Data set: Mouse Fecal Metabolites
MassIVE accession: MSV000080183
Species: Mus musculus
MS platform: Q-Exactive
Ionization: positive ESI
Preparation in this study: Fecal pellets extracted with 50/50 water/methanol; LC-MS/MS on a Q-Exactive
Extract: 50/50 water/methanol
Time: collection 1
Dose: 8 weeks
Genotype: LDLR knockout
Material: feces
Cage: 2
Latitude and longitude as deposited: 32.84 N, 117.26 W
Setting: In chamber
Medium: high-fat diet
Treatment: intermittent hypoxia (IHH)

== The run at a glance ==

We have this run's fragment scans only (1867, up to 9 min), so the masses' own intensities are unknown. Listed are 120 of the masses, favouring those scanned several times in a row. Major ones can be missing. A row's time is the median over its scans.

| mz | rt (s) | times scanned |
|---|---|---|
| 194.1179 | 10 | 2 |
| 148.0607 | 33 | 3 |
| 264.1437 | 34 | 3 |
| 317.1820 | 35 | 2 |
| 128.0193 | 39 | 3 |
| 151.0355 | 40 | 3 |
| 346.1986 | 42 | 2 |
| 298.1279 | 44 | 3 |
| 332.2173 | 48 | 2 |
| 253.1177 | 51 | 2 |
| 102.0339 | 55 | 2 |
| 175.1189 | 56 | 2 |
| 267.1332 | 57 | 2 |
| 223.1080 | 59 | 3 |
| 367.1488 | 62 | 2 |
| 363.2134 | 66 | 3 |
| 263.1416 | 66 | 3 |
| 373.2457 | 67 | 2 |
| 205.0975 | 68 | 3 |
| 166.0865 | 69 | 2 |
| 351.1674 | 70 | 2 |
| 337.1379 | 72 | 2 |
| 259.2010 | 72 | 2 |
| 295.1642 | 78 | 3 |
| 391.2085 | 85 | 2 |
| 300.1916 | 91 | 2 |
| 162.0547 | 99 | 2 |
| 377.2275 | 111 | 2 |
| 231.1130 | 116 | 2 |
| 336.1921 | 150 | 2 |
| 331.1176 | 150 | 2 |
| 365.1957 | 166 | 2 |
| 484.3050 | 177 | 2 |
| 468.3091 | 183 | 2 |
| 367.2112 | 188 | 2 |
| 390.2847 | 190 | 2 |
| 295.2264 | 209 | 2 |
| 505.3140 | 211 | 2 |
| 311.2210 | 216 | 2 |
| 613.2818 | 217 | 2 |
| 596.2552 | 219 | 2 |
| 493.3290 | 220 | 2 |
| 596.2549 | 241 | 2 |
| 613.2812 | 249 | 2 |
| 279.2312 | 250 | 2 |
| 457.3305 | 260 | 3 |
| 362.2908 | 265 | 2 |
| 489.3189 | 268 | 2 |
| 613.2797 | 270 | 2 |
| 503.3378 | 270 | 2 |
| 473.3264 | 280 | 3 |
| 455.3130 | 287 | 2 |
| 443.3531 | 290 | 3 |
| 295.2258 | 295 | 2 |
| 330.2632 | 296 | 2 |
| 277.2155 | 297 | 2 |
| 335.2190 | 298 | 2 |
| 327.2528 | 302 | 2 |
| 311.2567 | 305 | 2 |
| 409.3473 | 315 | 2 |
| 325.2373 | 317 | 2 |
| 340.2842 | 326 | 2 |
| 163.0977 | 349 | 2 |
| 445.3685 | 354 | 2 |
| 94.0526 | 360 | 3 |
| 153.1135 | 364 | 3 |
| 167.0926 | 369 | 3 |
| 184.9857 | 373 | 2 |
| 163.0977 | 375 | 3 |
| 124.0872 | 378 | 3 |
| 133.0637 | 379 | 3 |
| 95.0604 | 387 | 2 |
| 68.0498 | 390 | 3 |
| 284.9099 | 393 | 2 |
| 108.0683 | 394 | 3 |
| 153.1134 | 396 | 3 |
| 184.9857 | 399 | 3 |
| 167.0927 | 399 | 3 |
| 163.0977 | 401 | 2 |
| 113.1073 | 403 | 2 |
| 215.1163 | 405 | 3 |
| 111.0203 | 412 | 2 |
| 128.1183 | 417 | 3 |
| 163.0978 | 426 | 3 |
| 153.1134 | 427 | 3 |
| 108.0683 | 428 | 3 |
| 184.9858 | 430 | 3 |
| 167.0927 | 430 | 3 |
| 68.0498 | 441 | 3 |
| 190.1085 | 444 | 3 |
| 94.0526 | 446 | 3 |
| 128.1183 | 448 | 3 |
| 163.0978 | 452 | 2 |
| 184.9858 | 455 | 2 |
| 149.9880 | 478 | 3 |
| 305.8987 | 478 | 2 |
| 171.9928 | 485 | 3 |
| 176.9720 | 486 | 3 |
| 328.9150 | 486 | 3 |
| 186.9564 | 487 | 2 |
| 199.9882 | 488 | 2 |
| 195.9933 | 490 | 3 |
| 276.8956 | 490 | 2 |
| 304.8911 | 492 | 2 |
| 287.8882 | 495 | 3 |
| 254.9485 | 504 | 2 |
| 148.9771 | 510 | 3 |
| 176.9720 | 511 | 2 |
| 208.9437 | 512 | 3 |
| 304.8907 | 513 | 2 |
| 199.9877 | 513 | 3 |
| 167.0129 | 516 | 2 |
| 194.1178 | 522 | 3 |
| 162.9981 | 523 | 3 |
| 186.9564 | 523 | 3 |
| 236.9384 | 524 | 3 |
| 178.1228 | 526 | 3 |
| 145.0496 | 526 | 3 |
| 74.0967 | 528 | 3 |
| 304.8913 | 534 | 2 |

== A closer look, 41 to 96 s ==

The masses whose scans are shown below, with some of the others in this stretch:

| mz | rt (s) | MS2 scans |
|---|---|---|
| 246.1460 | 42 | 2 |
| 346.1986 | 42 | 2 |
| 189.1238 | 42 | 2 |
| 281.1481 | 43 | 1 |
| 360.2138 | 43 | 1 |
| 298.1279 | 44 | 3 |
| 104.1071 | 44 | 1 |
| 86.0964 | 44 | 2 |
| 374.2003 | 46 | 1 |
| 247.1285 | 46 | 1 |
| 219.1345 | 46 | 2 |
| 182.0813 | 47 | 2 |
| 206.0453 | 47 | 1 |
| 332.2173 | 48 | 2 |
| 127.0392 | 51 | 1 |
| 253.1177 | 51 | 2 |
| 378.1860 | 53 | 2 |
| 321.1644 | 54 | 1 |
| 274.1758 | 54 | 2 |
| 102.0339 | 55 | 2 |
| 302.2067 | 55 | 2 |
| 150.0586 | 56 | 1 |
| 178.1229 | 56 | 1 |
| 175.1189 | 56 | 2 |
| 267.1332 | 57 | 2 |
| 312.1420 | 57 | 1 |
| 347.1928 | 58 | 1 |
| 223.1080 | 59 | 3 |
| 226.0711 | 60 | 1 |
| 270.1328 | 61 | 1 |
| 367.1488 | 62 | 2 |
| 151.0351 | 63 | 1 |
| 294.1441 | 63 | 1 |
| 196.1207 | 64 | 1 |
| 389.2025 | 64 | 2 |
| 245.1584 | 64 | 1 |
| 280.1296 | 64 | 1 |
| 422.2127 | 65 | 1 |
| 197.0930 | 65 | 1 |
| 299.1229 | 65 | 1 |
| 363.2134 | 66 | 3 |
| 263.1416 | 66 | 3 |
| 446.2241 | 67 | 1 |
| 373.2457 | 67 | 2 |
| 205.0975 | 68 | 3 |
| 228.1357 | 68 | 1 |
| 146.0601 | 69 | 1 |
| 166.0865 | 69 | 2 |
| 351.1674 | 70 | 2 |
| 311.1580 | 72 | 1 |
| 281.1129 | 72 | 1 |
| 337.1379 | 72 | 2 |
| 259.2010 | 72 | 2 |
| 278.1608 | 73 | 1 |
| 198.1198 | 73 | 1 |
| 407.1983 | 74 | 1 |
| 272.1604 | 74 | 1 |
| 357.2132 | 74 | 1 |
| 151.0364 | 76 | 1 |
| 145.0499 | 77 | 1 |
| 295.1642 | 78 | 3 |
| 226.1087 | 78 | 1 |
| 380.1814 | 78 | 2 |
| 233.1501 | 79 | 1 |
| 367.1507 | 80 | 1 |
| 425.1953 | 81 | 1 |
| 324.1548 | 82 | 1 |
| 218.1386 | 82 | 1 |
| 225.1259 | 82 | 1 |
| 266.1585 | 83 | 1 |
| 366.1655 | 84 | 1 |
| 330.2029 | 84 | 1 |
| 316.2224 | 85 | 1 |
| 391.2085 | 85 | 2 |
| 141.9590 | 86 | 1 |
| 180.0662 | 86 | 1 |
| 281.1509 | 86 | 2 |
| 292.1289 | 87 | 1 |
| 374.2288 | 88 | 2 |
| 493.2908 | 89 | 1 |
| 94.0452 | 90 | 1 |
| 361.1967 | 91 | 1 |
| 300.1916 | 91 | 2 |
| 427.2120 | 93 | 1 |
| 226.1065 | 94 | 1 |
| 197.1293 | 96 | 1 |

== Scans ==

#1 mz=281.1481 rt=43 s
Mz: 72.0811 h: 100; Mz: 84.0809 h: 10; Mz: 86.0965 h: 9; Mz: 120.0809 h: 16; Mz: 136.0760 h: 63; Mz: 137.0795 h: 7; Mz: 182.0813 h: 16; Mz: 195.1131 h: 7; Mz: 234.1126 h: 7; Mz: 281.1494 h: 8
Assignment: Composition C14H21N2O4+; not identified further. Estimated probability 1.00.
Annotated peaks: 72.0811 C4H10N+; 84.0809 C5H10N+ (loss of C9H11NO4); 86.0965 C5H12N+ (loss of C9H9NO4); 120.0809 C8H10N+ (loss of C6H11NO4); 136.0760 C8H10NO+ (loss of C6H11NO3); 182.0813 C9H12NO3+ (loss of C5H9NO); 195.1131 C10H15N2O2+ (loss of C4H6O2); 234.1126 C13H16NO3+ (loss of CH5NO); 281.1494 C14H21N2O4+ (precursor)

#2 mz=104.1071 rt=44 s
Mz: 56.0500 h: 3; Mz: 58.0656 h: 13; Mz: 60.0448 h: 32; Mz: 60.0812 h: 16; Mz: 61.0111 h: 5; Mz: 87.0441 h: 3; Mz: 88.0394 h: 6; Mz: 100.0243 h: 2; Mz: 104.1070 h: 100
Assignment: Composition C5H14NO+; not identified further. Estimated probability 1.00. Class: Organonitrogen compounds. Possibly formed in the source.
Annotated peaks: 56.0500 C3H6N+; 58.0656 C3H8N+ (loss of C2H6O); 60.0448 C2H6NO+ (loss of C3H8); 60.0812 C3H10N+ (loss of C2H4O); 104.1070 C5H14NO+ (precursor)

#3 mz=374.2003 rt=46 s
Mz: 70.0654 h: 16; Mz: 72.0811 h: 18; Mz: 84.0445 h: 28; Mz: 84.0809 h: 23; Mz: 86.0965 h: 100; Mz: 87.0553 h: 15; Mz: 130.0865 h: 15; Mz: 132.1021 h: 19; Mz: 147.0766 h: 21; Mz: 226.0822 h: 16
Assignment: Likely formula C15H27N5O6 ([M+H]+, ion C15H28N5O6+). Estimated probability 0.98. Class: Polypeptides.
Annotated peaks: 70.0654 C4H8N+; 72.0811 C4H10N+; 84.0445 C4H6NO+; 84.0809 C5H10N+; 86.0965 C5H12N+; 87.0553 C3H7N2O+; 130.0865 C6H12NO2+; 132.1021 C6H14NO2+; 147.0766 C5H11N2O3+; 226.0822 C9H12N3O4+ (loss of C6H16N2O2)

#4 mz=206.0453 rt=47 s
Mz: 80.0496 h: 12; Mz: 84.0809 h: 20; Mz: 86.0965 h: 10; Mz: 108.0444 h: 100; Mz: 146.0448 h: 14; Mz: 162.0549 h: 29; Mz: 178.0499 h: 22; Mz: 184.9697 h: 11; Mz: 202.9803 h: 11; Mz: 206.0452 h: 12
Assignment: Composition C10H8NO4+; not identified further. Estimated probability 0.99.
Annotated peaks: 108.0444 C6H6NO+ (loss of C4H2O3); 162.0549 C9H8NO2+ (loss of CO2); 178.0499 C9H8NO3+ (loss of CO); 206.0452 C10H8NO4+ (precursor)

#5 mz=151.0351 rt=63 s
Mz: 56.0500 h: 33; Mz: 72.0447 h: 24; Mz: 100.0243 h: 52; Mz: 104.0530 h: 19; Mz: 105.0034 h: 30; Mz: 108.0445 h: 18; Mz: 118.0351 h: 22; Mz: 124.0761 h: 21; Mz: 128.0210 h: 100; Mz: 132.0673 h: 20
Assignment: Low-mass fragments fit 72.0447 C3H6NO+. Formula: undetermined. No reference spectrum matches.

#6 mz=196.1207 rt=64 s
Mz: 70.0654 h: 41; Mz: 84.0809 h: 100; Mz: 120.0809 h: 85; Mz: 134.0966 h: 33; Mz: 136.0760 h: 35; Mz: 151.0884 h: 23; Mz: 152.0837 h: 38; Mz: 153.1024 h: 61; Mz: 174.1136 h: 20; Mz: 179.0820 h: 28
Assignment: Low-mass fragments fit 134.0966 C9H12N+, 120.0809 C8H10N+. Formula: undetermined. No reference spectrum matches.

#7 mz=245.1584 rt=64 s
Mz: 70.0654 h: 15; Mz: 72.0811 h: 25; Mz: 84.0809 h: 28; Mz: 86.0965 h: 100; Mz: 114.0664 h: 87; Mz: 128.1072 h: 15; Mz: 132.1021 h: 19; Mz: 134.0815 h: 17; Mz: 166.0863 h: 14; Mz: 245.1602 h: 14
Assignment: Likely formula C10H20N4O3 ([M+H]+, ion C10H21N4O3+). This scan alone may not settle the call. Estimated probability 0.71.
Annotated peaks: 70.0654 C4H8N+ (loss of C6H13N3O3); 72.0811 C4H10N+ (loss of C6H11N3O3); 84.0809 C5H10N+ (loss of C5H11N3O3); 86.0965 C5H12N+ (loss of C5H9N3O3); 114.0664 C4H8N3O+ (loss of C6H13NO2); 128.1072 C7H14NO+ (loss of C3H7N3O2); 132.1021 C6H14NO2+ (loss of C4H7N3O); 134.0815 C5H12NO3+ (loss of C5H9N3); 166.0863 C9H12NO2+; 245.1602 C10H21N4O3+ (precursor)

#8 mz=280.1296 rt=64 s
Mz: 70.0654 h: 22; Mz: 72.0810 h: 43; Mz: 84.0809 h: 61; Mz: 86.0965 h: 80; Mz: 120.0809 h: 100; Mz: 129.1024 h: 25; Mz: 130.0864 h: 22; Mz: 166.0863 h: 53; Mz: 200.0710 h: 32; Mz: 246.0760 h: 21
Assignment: Tentatively asparaginyl-phenylalanine, NC(=O)CC(N)C(=O)NC(Cc1ccccc1)C(=O)O or a related isomer (C13H17N3O4, [M+H]+). Estimated probability 0.69. Class: Carboxylic acids and derivatives.
Annotated peaks: 70.0654 C4H8N+; 72.0810 C4H10N+; 84.0809 C5H10N+ (loss of C8H8N2O4); 86.0965 C5H12N+ (loss of C8H6N2O4); 120.0809 C8H10N+ (loss of C5H8N2O4); 129.1024 C6H13N2O+ (loss of C7H5NO3); 130.0864 C6H12NO2+ (loss of C7H6N2O2); 166.0863 C9H12NO2+ (loss of C4H6N2O2); 200.0710 C12H10NO2+

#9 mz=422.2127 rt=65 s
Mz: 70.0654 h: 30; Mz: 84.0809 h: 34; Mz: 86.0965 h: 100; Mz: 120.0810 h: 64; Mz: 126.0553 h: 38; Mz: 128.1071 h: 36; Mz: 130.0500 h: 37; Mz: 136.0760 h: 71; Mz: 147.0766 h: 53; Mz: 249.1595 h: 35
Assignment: Low-mass fragments fit 130.0500 C5H8NO3+, 120.0810 C8H10N+, 86.0965 C5H12N+, 84.0809 C5H10N+, 70.0654 C4H8N+. Formula: undetermined. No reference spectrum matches.

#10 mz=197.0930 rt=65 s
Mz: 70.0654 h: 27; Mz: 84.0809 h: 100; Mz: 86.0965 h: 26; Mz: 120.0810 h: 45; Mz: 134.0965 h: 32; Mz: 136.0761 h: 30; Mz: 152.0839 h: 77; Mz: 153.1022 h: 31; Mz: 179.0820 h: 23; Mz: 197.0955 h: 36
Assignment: Best ion formula, uncertain: C9H13N2O3+. Estimated probability 0.77.
Annotated peaks: 70.0654 C4H8N+ (loss of C5H5NO3); 84.0809 C5H10N+ (loss of C4H3NO3); 120.0810 C8H10N+ (loss of CH3NO3); 136.0761 C8H10NO+ (loss of CH3NO2); 153.1022 C8H13N2O+ (loss of CO2); 179.0820 C9H11N2O2+ (loss of H2O)

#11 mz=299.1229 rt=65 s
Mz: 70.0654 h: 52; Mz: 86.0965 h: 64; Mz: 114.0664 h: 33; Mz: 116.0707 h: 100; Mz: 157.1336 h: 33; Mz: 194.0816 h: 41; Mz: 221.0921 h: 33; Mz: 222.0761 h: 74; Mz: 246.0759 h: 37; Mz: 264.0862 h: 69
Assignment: Best ion formula, uncertain: C13H19N2O6+. Estimated probability 0.74.
Annotated peaks: 70.0654 C4H8N+; 86.0965 C5H12N+; 116.0707 C5H10NO2+ (loss of C8H9NO4); 194.0816 C10H12NO3+ (loss of C3H7NO3); 221.0921 C11H13N2O3+ (loss of C2H6O3); 222.0761 C11H12NO4+ (loss of C2H7NO2); 246.0759 C13H12NO4+ (loss of 2 H2O + NH3); 264.0862 C13H14NO5+ (loss of H2O + NH3)
Structure candidates for C13H15NO6 [M+NH4]+, most likely first: 0.16 O=C(O)CCc1cc(O)c2n(c1=O)C(C(=O)O)CCC2; 0.84 other

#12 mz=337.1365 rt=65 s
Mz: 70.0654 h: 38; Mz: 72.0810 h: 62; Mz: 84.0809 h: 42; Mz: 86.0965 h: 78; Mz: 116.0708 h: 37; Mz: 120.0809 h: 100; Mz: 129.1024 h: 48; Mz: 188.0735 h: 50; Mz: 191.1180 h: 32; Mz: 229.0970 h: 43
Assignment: Likely formula C16H20N2O6 ([M+H]+, ion C16H21N2O6+). Estimated probability 0.77. Class: Carboxylic acids and derivatives.
Annotated peaks: 70.0654 C4H8N+; 72.0810 C4H10N+; 84.0809 C5H10N+; 86.0965 C5H12N+; 116.0708 C5H10NO2+; 120.0809 C8H10N+; 129.1024 C6H13N2O+; 191.1180 C11H15N2O+ (loss of C5H6O5); 229.0970 C13H13N2O2+ (loss of C3H8O4)

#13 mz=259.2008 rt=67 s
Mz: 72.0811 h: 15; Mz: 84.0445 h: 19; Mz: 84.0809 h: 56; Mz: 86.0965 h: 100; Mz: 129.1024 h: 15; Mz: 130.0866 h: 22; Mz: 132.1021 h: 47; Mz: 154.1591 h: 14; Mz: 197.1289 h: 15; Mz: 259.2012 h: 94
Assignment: Likely formula C13H26N2O3 ([M+H]+, ion C13H27N2O3+). Estimated probability 0.89. Class: Carboxylic acids and derivatives.
Annotated peaks: 72.0811 C4H10N+ (loss of C9H17NO3); 84.0445 C4H6NO+ (loss of C9H21NO2); 84.0809 C5H10N+ (loss of C8H17NO3); 86.0965 C5H12N+ (loss of C8H15NO3); 129.1024 C6H13N2O+ (loss of C7H14O2); 130.0866 C6H12NO2+ (loss of C7H15NO); 132.1021 C6H14NO2+ (loss of C7H13NO); 154.1591 C10H20N+ (loss of C3H7NO3); 197.1289 C10H17N2O2+; 259.2012 C13H27N2O3+ (precursor)

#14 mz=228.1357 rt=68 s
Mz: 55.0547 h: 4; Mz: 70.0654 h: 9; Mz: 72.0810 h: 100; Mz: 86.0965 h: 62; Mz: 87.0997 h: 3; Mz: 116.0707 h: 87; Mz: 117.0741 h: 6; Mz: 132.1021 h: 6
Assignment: Low-mass fragments fit 116.0707 C5H10NO2+, 86.0965 C5H12N+, 72.0810 C4H10N+, 70.0654 C4H8N+. Tentative formulas, best first: C8H23NO4P+ 0.45. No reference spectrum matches.

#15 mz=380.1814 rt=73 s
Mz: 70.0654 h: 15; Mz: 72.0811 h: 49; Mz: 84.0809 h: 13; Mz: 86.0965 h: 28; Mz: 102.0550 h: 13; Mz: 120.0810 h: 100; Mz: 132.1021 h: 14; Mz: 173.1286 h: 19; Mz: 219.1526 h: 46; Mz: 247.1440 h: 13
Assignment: Tentatively Val-Phe-Asp, CC(C)C(N)C(=O)NC(Cc1ccccc1)C(=O)NC(CC(=O)O)C(=O)O or a related isomer (C18H25N3O6, [M+H]+). Estimated probability 0.69.
Annotated peaks: 70.0654 C4H8N+; 72.0811 C4H10N+; 84.0809 C5H10N+; 86.0965 C5H12N+; 102.0550 C4H8NO2+; 120.0810 C8H10N+; 132.1021 C6H14NO2+; 173.1286 C8H17N2O2+; 247.1440 C14H19N2O2+ (loss of C4H7NO4)

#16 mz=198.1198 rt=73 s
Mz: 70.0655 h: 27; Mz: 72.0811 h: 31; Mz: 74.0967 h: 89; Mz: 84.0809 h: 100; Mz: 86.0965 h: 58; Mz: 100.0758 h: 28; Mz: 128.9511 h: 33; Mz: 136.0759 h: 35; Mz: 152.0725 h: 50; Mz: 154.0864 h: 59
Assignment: Low-mass fragments fit 86.0965 C5H12N+, 84.0809 C5H10N+, 74.0967 C4H12N+, 72.0811 C4H10N+, 70.0655 C4H8N+. Formula: undetermined. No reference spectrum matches.

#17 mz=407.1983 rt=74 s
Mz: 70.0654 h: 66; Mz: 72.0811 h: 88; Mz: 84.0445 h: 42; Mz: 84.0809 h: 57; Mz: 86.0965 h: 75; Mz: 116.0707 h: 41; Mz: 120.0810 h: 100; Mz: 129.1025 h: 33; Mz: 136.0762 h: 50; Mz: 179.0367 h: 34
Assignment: Low-mass fragments fit 120.0810 C8H10N+, 116.0707 C5H10NO2+, 86.0965 C5H12N+, 84.0809 C5H10N+, 84.0445 C4H6NO+, 72.0811 C4H10N+, 70.0654 C4H8N+. Tentative formulas, best first: C24H27N2O4+ 0.11. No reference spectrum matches.

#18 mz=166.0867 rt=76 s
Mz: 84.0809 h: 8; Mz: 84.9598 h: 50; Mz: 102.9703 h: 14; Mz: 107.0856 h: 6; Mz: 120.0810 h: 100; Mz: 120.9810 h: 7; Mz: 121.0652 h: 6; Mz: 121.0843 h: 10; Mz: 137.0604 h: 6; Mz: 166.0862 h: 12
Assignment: [M+H]+ of C9H11NO2, probably Phenylalanine, NC(Cc1ccccc1)C(=O)O. Estimated probability 0.81.
Annotated peaks: 84.0809 C5H10N+ (loss of C4H2O2); 107.0856 C8H11+ (loss of CHNO2); 120.0810 C8H10N+ phenylalanine immonium; 121.0652 C8H9O+ (loss of CH3NO); 137.0604 C8H9O2+ (loss of CH3N); 166.0862 C9H12NO2+ (precursor)
Structure candidates for C9H11NO2 [M+H]+, most likely first: 0.81 Phenylalanine, NC(Cc1ccccc1)C(=O)O; 0.19 other

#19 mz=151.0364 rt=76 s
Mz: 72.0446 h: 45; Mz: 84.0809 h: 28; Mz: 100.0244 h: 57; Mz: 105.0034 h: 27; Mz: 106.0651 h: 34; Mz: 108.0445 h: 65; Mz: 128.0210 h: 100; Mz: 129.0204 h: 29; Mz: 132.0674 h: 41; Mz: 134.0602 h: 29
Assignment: Low-mass fragments fit 72.0446 C3H6NO+. Formula: undetermined. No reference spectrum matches.

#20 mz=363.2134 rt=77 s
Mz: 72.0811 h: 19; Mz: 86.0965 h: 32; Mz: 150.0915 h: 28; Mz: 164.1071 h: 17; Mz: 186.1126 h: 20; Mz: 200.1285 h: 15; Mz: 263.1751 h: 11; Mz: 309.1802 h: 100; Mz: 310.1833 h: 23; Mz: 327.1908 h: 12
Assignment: Likely formula C16H30N2O7 ([M+H]+, ion C16H31N2O7+). Estimated probability 0.85.
Annotated peaks: 72.0811 C4H10N+; 86.0965 C5H12N+; 150.0915 C9H12NO+; 164.1071 C10H14NO+; 186.1126 C9H16NO3+ (loss of C7H15NO4); 200.1285 C10H18NO3+ (loss of C6H13NO4); 263.1751 C15H23N2O2+; 309.1802 C16H25N2O4+ (loss of 3 H2O); 327.1908 C16H27N2O5+ (loss of 2 H2O)

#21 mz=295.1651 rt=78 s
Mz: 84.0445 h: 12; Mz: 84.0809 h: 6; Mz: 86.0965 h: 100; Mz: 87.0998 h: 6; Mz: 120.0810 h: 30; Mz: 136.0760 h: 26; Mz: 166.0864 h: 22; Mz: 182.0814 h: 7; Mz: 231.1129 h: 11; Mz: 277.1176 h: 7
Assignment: Likely formula C15H22N2O4 ([M+H]+, ion C15H23N2O4+). Estimated probability 0.97. Class: Carboxylic acids and derivatives.
Annotated peaks: 84.0445 C4H6NO+; 84.0809 C5H10N+; 86.0965 C5H12N+; 120.0810 C8H10N+ (loss of C7H13NO4); 136.0760 C8H10NO+ (loss of C7H13NO3); 166.0864 C9H12NO2+ (loss of C6H11NO2); 182.0814 C9H12NO3+ (loss of C6H11NO); 231.1129 C13H15N2O2+
Structure candidates for C15H22N2O4 [M+H]+, most likely first: 0.27 Ile-Tyr, CCC(C)C(N)C(=O)NC(Cc1ccc(O)cc1)C(=O)O; 0.11 H-Leu-Tyr-OH, CC(C)CC(N)C(=O)NC(Cc1ccc(O)cc1)C(=O)O; 0.62 other

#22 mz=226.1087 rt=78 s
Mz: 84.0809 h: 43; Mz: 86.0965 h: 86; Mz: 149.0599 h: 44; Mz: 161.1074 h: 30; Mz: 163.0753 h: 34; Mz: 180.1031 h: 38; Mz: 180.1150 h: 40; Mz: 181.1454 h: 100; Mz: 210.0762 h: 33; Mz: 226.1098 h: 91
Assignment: Composition C11H16NO4+; not identified further. This scan alone may not settle the call. Estimated probability 0.93.
Annotated peaks: 84.0809 C5H10N+ (loss of C6H6O4); 86.0965 C5H12N+ (loss of C6H4O4); 149.0599 C9H9O2+ (loss of C2H7NO2); 163.0753 C10H11O2+ (loss of CH5NO2); 180.1031 C10H14NO2+ (loss of CH2O2); 210.0762 C10H12NO4+ (loss of CH4); 226.1098 C11H16NO4+ (precursor)

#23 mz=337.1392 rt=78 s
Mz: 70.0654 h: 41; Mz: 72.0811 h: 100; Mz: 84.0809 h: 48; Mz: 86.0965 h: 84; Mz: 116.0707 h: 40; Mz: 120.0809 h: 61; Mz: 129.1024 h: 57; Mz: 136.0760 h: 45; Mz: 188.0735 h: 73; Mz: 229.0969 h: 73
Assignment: Likely formula C16H20N2O6 ([M+H]+, ion C16H21N2O6+). Estimated probability 0.87. Class: Carboxylic acids and derivatives. This scan alone may not settle the call.
Annotated peaks: 70.0654 C4H8N+; 72.0811 C4H10N+; 84.0809 C5H10N+; 86.0965 C5H12N+; 116.0707 C5H10NO2+; 120.0809 C8H10N+; 129.1024 C6H13N2O+; 136.0760 C8H10NO+; 229.0969 C13H13N2O2+ (loss of C3H8O4)

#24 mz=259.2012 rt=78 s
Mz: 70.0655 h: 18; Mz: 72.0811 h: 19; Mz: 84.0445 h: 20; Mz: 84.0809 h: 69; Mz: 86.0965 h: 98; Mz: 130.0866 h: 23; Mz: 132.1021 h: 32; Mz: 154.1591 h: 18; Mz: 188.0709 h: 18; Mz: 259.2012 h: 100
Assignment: Likely formula C13H26N2O3 ([M+H]+, ion C13H27N2O3+). Estimated probability 0.87. Class: Carboxylic acids and derivatives.
Annotated peaks: 70.0655 C4H8N+ (loss of C9H19NO3); 72.0811 C4H10N+ (loss of C9H17NO3); 84.0445 C4H6NO+ (loss of C9H21NO2); 84.0809 C5H10N+ (loss of C8H17NO3); 86.0965 C5H12N+ (loss of C8H15NO3); 130.0866 C6H12NO2+ (loss of C7H15NO); 132.1021 C6H14NO2+ (loss of C7H13NO); 154.1591 C10H20N+ (loss of C3H7NO3); 259.2012 C13H27N2O3+ (precursor)

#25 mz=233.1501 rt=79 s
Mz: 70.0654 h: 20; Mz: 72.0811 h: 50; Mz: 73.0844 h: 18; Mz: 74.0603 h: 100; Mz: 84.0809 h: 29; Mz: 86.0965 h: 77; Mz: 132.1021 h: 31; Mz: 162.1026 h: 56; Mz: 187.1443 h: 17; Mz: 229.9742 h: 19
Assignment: Likely formula C10H20N2O4 ([M+H]+, ion C10H21N2O4+). Estimated probability 0.94. Class: Carboxylic acids and derivatives.
Annotated peaks: 70.0654 C4H8N+ (loss of C6H13NO4); 72.0811 C4H10N+ (loss of C6H11NO4); 74.0603 C3H8NO+ (loss of C7H13NO3); 84.0809 C5H10N+ (loss of C5H11NO4); 86.0965 C5H12N+ (loss of C5H9NO4); 132.1021 C6H14NO2+ (loss of C4H7NO2); 187.1443 C9H19N2O2+ (loss of CH2O2)
Structure candidates for C10H20N2O4 [M+H]+, most likely first: 0.07 Threonylleucine, CC(C)CC(NC(=O)C(N)C(C)O)C(=O)O; 0.06 Thr-Ile, CCC(C)C(NC(=O)C(N)C(C)O)C(=O)O; 0.87 other

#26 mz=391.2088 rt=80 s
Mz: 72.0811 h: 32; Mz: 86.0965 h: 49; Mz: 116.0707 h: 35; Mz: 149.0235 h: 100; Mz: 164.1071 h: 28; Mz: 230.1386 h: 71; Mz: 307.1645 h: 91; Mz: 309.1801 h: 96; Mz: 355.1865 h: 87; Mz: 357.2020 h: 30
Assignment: Likely formula C17H30N2O8 ([M+H]+, ion C17H31N2O8+). This scan alone may not settle the call. Estimated probability 0.83.
Annotated peaks: 72.0811 C4H10N+; 86.0965 C5H12N+; 116.0707 C5H10NO2+; 149.0235 C8H5O3+; 164.1071 C10H14NO+; 230.1386 C11H20NO4+ (loss of C6H11NO4); 307.1645 C16H23N2O4+; 309.1801 C16H25N2O4+; 355.1865 C17H27N2O6+ (loss of 2 H2O)

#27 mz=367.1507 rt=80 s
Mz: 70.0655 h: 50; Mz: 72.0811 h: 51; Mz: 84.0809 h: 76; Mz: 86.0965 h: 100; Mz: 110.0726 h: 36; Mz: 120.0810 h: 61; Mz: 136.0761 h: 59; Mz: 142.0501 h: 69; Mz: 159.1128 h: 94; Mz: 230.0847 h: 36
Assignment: Best ion formula, uncertain: C17H23N2O7+. This scan alone may not settle the call. Estimated probability 0.69.
Annotated peaks: 70.0655 C4H8N+; 72.0811 C4H10N+; 84.0809 C5H10N+; 86.0965 C5H12N+; 120.0810 C8H10N+; 136.0761 C8H10NO+; 142.0501 C6H8NO3+; 159.1128 C7H15N2O2+

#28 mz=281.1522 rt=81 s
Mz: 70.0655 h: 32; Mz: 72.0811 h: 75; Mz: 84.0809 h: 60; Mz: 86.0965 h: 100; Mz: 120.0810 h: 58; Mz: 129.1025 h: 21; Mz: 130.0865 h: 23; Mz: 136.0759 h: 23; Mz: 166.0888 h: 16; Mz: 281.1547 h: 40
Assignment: Best ion formula, uncertain: C14H21N2O4+. This scan alone may not settle the call. Estimated probability 0.52.
Annotated peaks: 70.0655 C4H8N+; 72.0811 C4H10N+; 84.0809 C5H10N+ (loss of C9H11NO4); 86.0965 C5H12N+ (loss of C9H9NO4); 120.0810 C8H10N+ (loss of C6H11NO4); 129.1025 C6H13N2O+ (loss of C8H8O3); 130.0865 C6H12NO2+ (loss of C8H9NO2); 136.0759 C8H10NO+ (loss of C6H11NO3)

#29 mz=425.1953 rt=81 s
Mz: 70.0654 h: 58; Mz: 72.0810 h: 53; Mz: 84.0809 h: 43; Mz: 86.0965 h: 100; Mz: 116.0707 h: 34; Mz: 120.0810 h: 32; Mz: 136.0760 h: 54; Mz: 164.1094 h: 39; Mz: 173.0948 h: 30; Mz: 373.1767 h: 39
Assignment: Low-mass fragments fit 120.0810 C8H10N+, 116.0707 C5H10NO2+, 86.0965 C5H12N+, 84.0809 C5H10N+, 72.0810 C4H10N+, 70.0654 C4H8N+. Formula: undetermined. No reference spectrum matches.

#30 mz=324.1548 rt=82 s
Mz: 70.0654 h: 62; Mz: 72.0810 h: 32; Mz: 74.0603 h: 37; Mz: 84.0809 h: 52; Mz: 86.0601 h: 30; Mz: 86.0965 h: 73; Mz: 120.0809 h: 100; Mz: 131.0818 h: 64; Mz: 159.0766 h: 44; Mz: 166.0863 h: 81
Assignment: Tentatively Gly-Thr-Phe, CC(O)C(NC(=O)CN)C(=O)NC(Cc1ccccc1)C(=O)O or a related isomer (C15H21N3O5, [M+H]+). Estimated probability 0.62. Class: Carboxylic acids and derivatives.
Annotated peaks: 70.0654 C4H8N+; 72.0810 C4H10N+; 74.0603 C3H8NO+; 84.0809 C5H10N+; 86.0601 C4H8NO+; 86.0965 C5H12N+; 120.0809 C8H10N+; 131.0818 C5H11N2O2+ (loss of C10H11NO3); 159.0766 C6H11N2O3+ (loss of C9H11NO2); 166.0863 C9H12NO2+ (loss of C6H10N2O3)

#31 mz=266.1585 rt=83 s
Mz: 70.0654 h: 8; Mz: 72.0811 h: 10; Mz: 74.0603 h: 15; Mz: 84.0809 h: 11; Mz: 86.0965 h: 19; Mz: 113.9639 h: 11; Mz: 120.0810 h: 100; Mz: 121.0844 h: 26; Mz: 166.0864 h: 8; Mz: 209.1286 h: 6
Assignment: Tentatively Phenylalanylvaline, CC(C)C(NC(=O)C(N)Cc1ccccc1)C(=O)O or a related isomer (C14H20N2O3, [M+H]+). The selected precursor is its M+1 isotope peak. Estimated probability 0.54.

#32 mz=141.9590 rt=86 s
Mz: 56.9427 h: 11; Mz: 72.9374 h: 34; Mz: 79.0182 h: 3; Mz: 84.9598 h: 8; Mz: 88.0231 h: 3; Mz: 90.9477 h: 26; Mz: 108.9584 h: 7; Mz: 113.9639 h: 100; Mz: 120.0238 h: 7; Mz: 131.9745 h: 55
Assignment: Reads as inorganic or metal-containing ion. Estimated probability 0.80.

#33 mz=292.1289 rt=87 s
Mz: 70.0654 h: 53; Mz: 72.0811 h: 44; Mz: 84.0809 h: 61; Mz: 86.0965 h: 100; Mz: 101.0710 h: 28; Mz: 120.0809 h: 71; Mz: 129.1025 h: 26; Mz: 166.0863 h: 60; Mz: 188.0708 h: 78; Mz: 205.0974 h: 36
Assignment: Tentatively NC(CO)C(=O)NC(Cc1c[nH]c2ccccc12)C(=O)O or a related isomer (C14H17N3O4, [M+H]+). Estimated probability 0.68. Class: Carboxylic acids and derivatives.
Annotated peaks: 70.0654 C4H8N+; 72.0811 C4H10N+; 84.0809 C5H10N+; 86.0965 C5H12N+; 101.0710 C4H9N2O+ (loss of C10H9NO3); 120.0809 C8H10N+ (loss of C6H8N2O4); 129.1025 C6H13N2O+ (loss of C8H5NO3); 166.0863 C9H12NO2+ (loss of C5H6N2O2); 188.0708 C11H10NO2+ (loss of C3H8N2O2); 205.0974 C11H13N2O2+ (loss of C3H5NO2)

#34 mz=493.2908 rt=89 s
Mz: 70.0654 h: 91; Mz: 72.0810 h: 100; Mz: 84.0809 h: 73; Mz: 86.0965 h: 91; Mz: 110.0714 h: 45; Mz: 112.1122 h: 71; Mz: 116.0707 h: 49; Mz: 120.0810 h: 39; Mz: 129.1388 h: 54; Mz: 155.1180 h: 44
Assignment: Low-mass fragments fit 129.1388 C7H17N2+, 120.0810 C8H10N+, 116.0707 C5H10NO2+, 112.1122 C7H14N+, 86.0965 C5H12N+, 84.0809 C5H10N+, 72.0810 C4H10N+, 70.0654 C4H8N+. Formula: undetermined. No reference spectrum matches.

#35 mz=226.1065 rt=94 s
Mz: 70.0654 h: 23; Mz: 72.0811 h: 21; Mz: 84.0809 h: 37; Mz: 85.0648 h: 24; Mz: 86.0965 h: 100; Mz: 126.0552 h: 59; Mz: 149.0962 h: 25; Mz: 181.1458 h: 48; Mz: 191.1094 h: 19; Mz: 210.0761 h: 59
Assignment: Low-mass fragments fit 86.0965 C5H12N+, 84.0809 C5H10N+, 72.0811 C4H10N+, 70.0654 C4H8N+. Tentative formulas, best first: C11H16NO4+ 0.27. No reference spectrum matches.

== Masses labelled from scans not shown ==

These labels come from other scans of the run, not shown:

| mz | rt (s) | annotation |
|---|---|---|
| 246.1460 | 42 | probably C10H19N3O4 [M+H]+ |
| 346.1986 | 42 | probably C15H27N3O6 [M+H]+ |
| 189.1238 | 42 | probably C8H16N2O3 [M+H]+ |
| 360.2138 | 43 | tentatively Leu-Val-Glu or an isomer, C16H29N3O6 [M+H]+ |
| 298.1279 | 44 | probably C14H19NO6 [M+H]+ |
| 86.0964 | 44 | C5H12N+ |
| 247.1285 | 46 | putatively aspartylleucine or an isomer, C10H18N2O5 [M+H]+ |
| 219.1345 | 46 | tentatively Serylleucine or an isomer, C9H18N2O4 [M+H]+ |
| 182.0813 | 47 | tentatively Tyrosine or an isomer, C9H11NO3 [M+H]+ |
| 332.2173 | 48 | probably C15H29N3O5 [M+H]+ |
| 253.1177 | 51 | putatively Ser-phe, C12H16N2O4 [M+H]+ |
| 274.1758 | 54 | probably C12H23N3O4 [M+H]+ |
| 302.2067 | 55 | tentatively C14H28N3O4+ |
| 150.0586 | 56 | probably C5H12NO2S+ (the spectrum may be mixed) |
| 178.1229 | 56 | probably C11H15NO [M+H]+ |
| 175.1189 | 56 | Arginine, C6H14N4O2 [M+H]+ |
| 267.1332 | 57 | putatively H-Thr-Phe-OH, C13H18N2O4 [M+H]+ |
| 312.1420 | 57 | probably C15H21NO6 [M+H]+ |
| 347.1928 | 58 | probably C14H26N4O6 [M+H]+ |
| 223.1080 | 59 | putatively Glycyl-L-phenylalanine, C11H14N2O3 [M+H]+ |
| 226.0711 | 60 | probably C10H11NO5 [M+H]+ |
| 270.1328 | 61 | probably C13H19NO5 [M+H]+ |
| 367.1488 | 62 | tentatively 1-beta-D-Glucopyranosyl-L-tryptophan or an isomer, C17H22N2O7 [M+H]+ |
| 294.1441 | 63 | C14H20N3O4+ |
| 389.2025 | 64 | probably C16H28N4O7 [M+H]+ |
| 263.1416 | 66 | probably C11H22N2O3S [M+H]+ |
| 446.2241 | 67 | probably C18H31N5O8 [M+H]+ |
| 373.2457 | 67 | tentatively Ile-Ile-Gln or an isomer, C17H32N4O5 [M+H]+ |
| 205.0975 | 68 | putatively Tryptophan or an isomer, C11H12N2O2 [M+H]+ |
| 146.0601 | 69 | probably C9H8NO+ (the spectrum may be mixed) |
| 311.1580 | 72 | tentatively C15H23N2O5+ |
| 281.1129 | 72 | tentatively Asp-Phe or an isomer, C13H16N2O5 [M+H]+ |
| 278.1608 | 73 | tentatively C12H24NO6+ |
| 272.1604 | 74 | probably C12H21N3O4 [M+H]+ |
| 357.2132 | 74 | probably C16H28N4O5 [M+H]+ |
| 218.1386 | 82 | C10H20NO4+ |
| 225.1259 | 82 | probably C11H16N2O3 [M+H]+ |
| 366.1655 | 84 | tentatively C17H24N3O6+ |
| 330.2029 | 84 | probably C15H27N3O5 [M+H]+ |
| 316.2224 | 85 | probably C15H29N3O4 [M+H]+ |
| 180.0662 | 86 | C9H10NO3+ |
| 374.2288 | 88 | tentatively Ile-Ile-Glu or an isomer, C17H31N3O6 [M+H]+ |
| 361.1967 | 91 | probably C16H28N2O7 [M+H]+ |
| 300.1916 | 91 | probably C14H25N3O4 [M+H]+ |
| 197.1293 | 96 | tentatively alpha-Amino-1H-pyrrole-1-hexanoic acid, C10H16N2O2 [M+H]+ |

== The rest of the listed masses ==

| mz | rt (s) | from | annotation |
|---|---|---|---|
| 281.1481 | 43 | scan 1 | C14H21N2O4+ |
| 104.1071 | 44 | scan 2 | C5H14NO+ |
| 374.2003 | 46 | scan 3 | probably C15H27N5O6 [M+H]+ |
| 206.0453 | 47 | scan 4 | C10H8NO4+ |
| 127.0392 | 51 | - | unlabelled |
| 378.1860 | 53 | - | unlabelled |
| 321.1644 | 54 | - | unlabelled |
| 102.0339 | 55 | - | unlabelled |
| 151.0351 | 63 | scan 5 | unlabelled |
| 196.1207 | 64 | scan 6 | unlabelled |
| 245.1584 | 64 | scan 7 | probably C10H20N4O3 [M+H]+ |
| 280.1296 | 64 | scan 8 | tentatively asparaginyl-phenylalanine or an isomer, C13H17N3O4 [M+H]+ |
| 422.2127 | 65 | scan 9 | unlabelled |
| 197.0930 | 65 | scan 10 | tentatively C9H13N2O3+ |
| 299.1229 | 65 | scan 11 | tentatively C13H19N2O6+ |
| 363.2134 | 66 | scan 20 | probably C16H30N2O7 [M+H]+ |
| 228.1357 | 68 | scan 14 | unlabelled |
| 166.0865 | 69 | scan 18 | likely Phenylalanine, C9H11NO2 [M+H]+ |
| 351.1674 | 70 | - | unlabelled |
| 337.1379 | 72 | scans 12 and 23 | probably C16H20N2O6 [M+H]+ |
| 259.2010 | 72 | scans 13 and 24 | probably C13H26N2O3 [M+H]+ |
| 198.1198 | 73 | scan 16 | unlabelled |
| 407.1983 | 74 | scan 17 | unlabelled |
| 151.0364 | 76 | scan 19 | unlabelled |
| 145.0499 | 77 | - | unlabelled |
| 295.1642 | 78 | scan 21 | probably C15H22N2O4 [M+H]+ |
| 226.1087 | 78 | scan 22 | probably C11H16NO4+ |
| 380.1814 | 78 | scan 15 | tentatively Val-Phe-Asp or an isomer, C18H25N3O6 [M+H]+ |
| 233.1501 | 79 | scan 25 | probably C10H20N2O4 [M+H]+ |
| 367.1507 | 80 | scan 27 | tentatively C17H23N2O7+ |
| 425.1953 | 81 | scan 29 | unlabelled |
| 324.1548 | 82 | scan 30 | tentatively Gly-Thr-Phe or an isomer, C15H21N3O5 [M+H]+ |
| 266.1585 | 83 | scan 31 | perhaps an isotope peak of C14H21N2O3+ |
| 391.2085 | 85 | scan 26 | probably C17H30N2O8 [M+H]+ |
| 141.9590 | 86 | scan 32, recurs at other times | probably an inorganic or metal-containing ion (perhaps background, or a peak's tail) |
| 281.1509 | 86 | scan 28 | tentatively C14H21N2O4+ |
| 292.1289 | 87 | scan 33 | tentatively NC(CO)C(=O)NC(Cc1c[nH]c2ccccc12)C(=O)O or an isomer, C14H17N3O4 [M+H]+ |
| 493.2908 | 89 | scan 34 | unlabelled |
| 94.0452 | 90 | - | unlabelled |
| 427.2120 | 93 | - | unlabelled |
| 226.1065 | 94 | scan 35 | unlabelled |